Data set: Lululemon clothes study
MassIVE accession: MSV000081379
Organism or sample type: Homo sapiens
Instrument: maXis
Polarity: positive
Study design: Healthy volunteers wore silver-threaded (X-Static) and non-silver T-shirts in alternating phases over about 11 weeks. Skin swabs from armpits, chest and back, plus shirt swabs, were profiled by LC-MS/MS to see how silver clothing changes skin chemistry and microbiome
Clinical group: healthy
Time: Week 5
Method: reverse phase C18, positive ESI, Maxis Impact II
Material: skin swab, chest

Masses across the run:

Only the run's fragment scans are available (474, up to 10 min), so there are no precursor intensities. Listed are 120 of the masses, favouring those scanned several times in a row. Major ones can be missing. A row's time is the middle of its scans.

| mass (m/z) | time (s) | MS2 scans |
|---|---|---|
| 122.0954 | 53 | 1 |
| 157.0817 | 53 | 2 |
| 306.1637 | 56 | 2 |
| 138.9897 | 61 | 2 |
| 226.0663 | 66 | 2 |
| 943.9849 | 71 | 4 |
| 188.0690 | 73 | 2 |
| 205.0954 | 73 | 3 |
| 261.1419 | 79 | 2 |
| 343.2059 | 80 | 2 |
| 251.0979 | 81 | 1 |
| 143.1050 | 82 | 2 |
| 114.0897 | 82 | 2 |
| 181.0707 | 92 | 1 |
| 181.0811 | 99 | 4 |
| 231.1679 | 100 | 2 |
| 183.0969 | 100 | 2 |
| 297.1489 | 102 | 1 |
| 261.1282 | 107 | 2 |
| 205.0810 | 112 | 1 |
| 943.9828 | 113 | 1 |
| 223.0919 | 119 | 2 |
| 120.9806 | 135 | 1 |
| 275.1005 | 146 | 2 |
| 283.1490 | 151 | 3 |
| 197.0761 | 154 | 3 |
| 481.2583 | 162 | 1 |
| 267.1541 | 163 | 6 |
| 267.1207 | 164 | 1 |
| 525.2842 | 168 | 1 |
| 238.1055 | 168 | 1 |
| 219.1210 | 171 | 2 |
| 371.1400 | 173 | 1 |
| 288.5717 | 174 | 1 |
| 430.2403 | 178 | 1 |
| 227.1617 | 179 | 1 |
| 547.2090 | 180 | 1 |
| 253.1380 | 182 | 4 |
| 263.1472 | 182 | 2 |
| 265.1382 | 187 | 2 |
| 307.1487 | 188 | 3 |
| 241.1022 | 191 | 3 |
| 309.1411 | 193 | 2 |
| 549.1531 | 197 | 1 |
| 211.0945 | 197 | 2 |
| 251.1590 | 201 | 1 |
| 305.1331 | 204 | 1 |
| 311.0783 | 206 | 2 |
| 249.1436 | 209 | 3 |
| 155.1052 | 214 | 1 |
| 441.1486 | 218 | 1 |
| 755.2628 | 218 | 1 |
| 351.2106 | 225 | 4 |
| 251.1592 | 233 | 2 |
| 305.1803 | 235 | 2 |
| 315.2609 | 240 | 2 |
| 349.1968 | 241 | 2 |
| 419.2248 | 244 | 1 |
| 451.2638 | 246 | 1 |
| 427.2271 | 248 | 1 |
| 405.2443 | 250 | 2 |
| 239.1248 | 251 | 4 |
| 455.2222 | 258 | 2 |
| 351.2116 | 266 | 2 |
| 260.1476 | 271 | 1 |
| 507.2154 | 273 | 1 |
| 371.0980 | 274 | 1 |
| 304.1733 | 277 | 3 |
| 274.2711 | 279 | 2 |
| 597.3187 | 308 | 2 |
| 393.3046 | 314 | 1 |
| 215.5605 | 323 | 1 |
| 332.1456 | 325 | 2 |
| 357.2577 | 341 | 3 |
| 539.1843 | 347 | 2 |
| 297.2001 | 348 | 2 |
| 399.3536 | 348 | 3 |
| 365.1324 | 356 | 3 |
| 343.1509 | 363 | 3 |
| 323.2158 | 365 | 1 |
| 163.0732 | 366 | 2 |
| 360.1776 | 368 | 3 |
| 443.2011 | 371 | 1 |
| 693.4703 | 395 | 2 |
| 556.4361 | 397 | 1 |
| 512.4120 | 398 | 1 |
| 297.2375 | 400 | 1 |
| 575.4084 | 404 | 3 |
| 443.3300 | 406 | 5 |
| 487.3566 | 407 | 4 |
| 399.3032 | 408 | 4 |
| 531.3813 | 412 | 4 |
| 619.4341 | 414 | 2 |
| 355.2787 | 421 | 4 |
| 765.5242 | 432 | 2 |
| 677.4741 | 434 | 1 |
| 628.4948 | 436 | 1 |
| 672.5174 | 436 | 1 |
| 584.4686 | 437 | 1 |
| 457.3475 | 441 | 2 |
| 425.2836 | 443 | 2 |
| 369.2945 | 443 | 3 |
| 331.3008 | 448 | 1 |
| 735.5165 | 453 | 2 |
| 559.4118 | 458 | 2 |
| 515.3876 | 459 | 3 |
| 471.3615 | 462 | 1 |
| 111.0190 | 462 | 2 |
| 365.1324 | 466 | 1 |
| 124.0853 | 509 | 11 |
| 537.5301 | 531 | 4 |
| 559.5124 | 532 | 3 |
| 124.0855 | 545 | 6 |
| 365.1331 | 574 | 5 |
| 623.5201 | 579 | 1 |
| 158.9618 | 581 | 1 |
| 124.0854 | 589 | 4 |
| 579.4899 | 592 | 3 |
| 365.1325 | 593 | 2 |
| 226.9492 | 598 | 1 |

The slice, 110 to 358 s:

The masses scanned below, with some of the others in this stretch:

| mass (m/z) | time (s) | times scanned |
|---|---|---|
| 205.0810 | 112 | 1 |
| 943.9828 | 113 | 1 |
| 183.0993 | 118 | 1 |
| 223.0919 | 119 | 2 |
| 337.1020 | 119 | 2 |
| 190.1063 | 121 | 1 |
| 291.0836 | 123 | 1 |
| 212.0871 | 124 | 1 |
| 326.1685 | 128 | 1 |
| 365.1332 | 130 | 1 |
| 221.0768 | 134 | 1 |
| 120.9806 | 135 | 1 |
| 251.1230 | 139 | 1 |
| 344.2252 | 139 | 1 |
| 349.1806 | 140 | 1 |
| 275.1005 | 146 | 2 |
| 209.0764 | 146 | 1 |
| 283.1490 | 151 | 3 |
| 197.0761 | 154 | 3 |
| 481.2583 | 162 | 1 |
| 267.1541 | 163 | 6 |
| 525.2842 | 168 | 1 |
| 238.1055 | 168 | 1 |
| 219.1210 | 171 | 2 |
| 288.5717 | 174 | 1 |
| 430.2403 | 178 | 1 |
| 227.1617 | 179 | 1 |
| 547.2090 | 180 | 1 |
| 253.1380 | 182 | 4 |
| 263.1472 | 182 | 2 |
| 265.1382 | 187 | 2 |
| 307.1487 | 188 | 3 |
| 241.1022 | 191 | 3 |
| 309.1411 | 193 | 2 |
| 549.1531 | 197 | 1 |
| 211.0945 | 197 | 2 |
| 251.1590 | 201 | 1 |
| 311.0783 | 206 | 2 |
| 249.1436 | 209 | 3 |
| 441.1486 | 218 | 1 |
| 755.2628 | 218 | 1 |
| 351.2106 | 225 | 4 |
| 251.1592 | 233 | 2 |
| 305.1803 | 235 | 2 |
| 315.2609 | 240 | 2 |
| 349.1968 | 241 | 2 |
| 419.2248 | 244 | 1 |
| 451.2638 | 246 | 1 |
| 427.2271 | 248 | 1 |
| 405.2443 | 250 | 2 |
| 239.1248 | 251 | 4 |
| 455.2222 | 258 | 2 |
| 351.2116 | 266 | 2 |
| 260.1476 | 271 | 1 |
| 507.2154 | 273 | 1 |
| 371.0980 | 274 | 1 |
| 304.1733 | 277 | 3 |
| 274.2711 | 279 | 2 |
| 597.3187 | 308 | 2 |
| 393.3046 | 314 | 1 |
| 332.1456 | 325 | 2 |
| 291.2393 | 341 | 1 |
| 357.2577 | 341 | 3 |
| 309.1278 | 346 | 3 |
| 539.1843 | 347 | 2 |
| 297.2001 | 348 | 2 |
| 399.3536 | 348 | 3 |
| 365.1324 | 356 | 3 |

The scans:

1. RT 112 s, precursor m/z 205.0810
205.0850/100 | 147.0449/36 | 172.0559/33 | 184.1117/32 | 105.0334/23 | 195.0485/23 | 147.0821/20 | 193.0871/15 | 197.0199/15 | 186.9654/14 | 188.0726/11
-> Ion formula probably C10H14NaO3+. This ion alone may not settle the call.

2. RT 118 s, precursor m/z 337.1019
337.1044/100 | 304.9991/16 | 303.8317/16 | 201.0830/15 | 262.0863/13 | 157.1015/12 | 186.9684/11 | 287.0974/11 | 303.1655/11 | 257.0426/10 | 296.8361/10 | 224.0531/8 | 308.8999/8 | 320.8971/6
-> Ion formula C18H18NaO5+; adduct and structure open. This ion alone may not settle the call.

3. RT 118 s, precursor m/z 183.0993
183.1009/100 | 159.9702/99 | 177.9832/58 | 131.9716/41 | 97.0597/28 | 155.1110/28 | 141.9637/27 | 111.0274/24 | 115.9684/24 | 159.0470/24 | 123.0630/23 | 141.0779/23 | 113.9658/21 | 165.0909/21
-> Ion formula C10H15O3+; adduct and structure open. A better scan would help confirm this. Much of the strong signal is not assigned to this ion.

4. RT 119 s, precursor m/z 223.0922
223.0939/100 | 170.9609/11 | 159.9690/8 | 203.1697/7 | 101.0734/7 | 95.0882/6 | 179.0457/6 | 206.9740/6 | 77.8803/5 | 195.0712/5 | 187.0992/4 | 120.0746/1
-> Ion formula probably C10H16NaO4+. A better scan would help confirm this.

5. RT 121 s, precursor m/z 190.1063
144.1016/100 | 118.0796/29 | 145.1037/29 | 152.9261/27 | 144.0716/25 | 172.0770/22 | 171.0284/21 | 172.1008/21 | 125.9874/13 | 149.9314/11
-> Ion formula probably C8H16NO4+. Much of the strong signal is not assigned to this ion.

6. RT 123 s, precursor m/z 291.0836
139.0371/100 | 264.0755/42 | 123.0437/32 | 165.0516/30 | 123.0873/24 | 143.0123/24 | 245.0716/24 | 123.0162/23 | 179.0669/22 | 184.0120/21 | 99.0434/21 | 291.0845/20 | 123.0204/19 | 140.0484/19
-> Ion formula probably C15H15O6+. Much of the strong signal is not assigned to this ion.

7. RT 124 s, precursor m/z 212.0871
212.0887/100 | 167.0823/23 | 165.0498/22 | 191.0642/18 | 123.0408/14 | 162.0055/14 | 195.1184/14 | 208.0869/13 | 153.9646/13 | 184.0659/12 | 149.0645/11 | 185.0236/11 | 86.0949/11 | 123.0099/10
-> Ion formula C8H15NNaO4+; adduct and structure open. This ion alone may not settle the call.

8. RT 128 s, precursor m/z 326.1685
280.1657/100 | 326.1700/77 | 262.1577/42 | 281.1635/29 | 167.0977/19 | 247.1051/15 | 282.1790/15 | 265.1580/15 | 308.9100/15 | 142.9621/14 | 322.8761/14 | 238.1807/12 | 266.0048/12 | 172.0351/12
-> Likely formula C15H23N3O5 ([M+H]+, ion C15H24N3O5+). Estimated probability 0.76. Class: Carboxylic acids and derivatives. A better scan would help confirm this.
Candidates for C15H23N3O5 [M+H]+, with the chance of each: O=C(O)CCCCCCCC(=O)NC(Cc1cnc[nH]1)C(=O)O (in silico) (0.14); none of these (0.86)
Annotated peaks: 172.0351 = C5H6N3O4+ (loss of C10H18O); 238.1807 = C14H24NO2+ (loss of CN2O3); 247.1051 = C13H15N2O3+; 262.1577 = C14H20N3O2+ (loss of CH2O2 + H2O); 280.1657 = C14H22N3O3+ (loss of CH2O2); 282.1790 = C14H24N3O3+ (loss of CO2); 326.1700 = C15H24N3O5+ precursor

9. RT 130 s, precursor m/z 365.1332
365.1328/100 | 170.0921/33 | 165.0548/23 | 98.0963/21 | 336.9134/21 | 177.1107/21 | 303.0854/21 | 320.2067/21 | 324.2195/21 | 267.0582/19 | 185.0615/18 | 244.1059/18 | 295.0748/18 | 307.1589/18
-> Ion formula probably C20H22NaO5+. This ion alone may not settle the call.

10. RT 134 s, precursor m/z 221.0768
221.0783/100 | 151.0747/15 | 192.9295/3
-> Ion formula probably C10H14NaO4+. This ion alone may not settle the call. Estimated probability 0.82.

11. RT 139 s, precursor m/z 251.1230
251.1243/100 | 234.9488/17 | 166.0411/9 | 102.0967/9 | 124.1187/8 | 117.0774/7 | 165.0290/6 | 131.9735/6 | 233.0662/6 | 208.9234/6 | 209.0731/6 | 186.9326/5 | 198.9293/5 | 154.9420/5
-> Ion formula probably C12H20NaO4+. A better scan would help confirm this.

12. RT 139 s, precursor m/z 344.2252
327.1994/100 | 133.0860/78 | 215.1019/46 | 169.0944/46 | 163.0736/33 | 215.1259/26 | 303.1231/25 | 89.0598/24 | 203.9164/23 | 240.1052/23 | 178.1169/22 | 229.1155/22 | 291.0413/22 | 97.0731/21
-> Ion formula probably C14H34NO8+. A better scan would help confirm this.

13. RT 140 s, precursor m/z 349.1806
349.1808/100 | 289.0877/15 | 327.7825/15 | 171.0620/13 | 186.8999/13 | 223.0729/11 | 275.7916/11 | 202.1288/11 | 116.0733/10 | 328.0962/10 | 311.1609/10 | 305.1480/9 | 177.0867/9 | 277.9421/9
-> Ion formula probably C14H30NaO8+. This ion alone may not settle the call.

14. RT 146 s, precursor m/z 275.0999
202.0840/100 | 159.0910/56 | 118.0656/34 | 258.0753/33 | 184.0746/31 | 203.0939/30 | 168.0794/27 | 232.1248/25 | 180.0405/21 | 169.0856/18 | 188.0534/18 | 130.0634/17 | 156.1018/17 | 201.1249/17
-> Mass differences fit NH3 to 258.0753. Formula candidates: C14H15N2O4+, score 0.43. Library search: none.

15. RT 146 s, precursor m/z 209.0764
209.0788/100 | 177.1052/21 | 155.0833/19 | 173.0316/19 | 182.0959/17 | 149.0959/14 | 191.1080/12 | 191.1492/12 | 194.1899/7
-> Ion formula probably C9H14NaO4+. A better scan would help confirm this.

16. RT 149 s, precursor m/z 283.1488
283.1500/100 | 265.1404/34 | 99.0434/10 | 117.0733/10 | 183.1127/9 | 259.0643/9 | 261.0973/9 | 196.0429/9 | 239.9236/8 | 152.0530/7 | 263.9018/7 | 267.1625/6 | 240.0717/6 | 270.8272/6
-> Mass differences fit H2O to 265.1404. Formula candidates: C10H23N2O7+, score 0.28. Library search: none.

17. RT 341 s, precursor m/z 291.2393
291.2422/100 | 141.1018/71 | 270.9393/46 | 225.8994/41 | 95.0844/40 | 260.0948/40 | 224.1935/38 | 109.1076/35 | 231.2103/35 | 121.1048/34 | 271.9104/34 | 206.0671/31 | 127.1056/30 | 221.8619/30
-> Ion formula probably C18H31N2O+. A better scan would help confirm this. Much of the strong signal is not assigned to this ion.

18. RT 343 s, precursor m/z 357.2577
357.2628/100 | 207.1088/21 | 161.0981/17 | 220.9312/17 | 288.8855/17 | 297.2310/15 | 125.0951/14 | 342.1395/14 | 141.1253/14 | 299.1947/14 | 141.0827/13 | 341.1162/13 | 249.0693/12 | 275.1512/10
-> Ion formula probably C18H38NaO5+. This ion alone may not settle the call. Much of the strong signal is not assigned to this ion.

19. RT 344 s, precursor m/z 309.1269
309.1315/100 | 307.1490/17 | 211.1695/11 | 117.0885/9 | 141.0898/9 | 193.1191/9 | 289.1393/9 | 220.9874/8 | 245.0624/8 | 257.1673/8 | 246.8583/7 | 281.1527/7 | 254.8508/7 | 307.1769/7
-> Ion formula probably C14H22NaO6+. This ion alone may not settle the call.

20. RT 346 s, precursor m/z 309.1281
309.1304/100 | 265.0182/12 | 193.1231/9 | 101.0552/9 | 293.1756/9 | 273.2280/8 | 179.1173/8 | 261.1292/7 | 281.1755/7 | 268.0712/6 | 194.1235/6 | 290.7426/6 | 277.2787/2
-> Ion formula probably C14H22NaO6+. This ion alone may not settle the call.

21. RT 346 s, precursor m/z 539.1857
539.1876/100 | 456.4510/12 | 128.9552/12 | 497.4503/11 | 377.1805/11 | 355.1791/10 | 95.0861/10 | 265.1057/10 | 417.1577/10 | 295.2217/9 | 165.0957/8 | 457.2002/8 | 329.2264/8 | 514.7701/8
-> By mass alone: 95.0861 C7H11+. Formula: undetermined. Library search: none.

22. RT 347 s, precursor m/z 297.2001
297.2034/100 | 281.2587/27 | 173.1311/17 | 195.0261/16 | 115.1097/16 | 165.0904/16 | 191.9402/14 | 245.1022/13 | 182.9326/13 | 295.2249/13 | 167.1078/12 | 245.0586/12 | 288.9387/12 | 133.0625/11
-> Ion formula probably C15H30NaO4+. This ion alone may not settle the call.

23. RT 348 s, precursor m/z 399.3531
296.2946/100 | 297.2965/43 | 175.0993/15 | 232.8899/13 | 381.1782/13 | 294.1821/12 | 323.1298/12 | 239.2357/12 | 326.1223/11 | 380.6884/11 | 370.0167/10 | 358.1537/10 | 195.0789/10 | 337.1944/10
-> Ion formula C23H47N2O3+; adduct and structure open. A better scan would help confirm this.

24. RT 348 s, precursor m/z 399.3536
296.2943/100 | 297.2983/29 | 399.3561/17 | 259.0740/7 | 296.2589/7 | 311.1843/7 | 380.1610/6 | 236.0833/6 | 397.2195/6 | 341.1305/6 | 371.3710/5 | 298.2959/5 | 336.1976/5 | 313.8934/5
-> [M+H]+ of C23H46N2O3; probably pendecamaine, CCCCCCCCCCCCCCCC(=O)NCCC[N+](C)(C)CC(=O)[O-] or a near isomer. A better scan would help confirm this. Estimated probability 0.75.
Annotated peaks: 296.2589 = C18H34NO2+ (loss of C5H13NO); 296.2943 = C19H38NO+ (loss of C4H9NO2); 399.3561 = C23H47N2O3+ precursor

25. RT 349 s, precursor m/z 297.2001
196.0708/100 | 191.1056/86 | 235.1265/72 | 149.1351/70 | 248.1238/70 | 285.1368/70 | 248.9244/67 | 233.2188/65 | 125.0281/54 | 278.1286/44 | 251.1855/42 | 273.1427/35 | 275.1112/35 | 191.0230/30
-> Ion formula probably C15H30NaO4+. This ion alone may not settle the call. Much of the strong signal is not assigned to this ion.

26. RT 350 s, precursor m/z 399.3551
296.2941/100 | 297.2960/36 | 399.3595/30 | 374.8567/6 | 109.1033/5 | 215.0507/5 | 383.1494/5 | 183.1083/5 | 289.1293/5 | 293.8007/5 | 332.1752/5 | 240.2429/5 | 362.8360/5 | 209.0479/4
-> [M+H]+ of C23H46N2O3; probably pendecamaine, CCCCCCCCCCCCCCCC(=O)NCCC[N+](C)(C)CC(=O)[O-] or a near isomer. A better scan would help confirm this. Estimated probability 0.73.
Annotated peaks: 296.2941 = C19H38NO+ (loss of C4H9NO2); 399.3595 = C23H47N2O3+ precursor

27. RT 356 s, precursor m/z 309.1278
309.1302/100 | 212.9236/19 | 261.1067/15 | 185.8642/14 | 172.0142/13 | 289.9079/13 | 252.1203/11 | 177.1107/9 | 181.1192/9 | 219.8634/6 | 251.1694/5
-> Ion formula probably C14H22NaO6+. This ion alone may not settle the call.

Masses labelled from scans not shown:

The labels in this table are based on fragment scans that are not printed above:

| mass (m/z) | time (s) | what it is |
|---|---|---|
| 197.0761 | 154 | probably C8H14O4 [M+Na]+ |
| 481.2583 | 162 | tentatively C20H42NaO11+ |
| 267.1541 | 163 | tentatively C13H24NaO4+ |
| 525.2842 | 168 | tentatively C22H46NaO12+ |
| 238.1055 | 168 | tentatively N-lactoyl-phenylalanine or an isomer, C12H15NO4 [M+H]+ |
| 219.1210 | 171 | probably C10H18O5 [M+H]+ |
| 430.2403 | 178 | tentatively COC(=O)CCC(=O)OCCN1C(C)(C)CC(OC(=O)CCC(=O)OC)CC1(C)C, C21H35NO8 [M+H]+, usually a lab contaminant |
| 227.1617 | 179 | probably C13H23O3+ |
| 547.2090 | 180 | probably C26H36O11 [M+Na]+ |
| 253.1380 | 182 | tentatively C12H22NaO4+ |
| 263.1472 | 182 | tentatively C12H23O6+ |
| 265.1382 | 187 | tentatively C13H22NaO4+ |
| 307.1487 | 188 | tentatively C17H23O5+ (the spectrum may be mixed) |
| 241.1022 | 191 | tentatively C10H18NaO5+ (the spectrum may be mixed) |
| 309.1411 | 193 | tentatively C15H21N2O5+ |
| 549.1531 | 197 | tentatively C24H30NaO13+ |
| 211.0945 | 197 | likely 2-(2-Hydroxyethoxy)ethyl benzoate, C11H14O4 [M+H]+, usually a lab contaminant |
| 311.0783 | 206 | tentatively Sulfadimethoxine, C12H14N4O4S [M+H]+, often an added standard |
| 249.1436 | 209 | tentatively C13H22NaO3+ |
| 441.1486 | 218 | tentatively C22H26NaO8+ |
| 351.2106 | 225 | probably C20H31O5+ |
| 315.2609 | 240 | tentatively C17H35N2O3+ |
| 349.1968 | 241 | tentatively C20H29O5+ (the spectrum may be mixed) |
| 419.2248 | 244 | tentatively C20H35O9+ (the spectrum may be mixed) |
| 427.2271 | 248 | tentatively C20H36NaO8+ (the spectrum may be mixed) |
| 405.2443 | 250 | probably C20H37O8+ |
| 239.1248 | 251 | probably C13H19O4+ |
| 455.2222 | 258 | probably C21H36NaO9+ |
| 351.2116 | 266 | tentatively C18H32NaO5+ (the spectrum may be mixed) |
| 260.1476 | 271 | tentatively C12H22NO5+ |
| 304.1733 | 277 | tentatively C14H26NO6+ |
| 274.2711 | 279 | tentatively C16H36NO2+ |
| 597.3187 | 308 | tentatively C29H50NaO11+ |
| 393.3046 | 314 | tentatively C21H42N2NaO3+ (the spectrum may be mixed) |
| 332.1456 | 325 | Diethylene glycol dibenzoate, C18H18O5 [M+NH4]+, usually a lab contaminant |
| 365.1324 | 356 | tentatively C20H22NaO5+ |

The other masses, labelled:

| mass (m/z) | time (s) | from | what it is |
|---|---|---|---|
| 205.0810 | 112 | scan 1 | tentatively C10H14NaO3+ |
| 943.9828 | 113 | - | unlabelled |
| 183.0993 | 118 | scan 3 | probably C10H15O3+ (the spectrum may be mixed) |
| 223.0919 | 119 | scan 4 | tentatively C10H16NaO4+ |
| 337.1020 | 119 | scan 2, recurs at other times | probably C18H18NaO5+ (perhaps background, or a peak's tail) |
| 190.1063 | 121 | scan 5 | tentatively C8H16NO4+ (the spectrum may be mixed) |
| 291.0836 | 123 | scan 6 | tentatively C15H15O6+ (the spectrum may be mixed) |
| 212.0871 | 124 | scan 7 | probably C8H15NNaO4+ |
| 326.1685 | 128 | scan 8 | probably C15H23N3O5 [M+H]+ |
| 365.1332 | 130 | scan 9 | tentatively C20H22NaO5+ |
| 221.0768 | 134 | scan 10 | tentatively C10H14NaO4+ |
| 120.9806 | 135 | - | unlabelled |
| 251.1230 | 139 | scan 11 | tentatively C12H20NaO4+ |
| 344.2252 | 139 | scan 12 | tentatively C14H34NO8+ |
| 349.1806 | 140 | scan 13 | tentatively C14H30NaO8+ |
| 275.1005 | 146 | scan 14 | unlabelled |
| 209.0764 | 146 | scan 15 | tentatively C9H14NaO4+ |
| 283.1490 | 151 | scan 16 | unlabelled |
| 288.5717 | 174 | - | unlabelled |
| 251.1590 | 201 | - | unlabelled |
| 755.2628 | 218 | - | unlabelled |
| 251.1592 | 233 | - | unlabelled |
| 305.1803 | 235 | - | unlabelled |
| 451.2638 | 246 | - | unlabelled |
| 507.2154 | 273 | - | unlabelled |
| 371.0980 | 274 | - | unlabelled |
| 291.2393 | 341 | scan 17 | tentatively C18H31N2O+ (the spectrum may be mixed) |
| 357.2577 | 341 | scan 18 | tentatively C18H38NaO5+ (the spectrum may be mixed) |
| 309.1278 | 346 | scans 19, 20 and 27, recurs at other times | tentatively C14H22NaO6+ (perhaps background, or a peak's tail) |
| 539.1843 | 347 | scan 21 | unlabelled |
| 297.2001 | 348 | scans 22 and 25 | tentatively C15H30NaO4+ |
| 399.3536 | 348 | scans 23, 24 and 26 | likely pendecamaine or an isomer, C23H46N2O3 [M+H]+, usually a lab contaminant |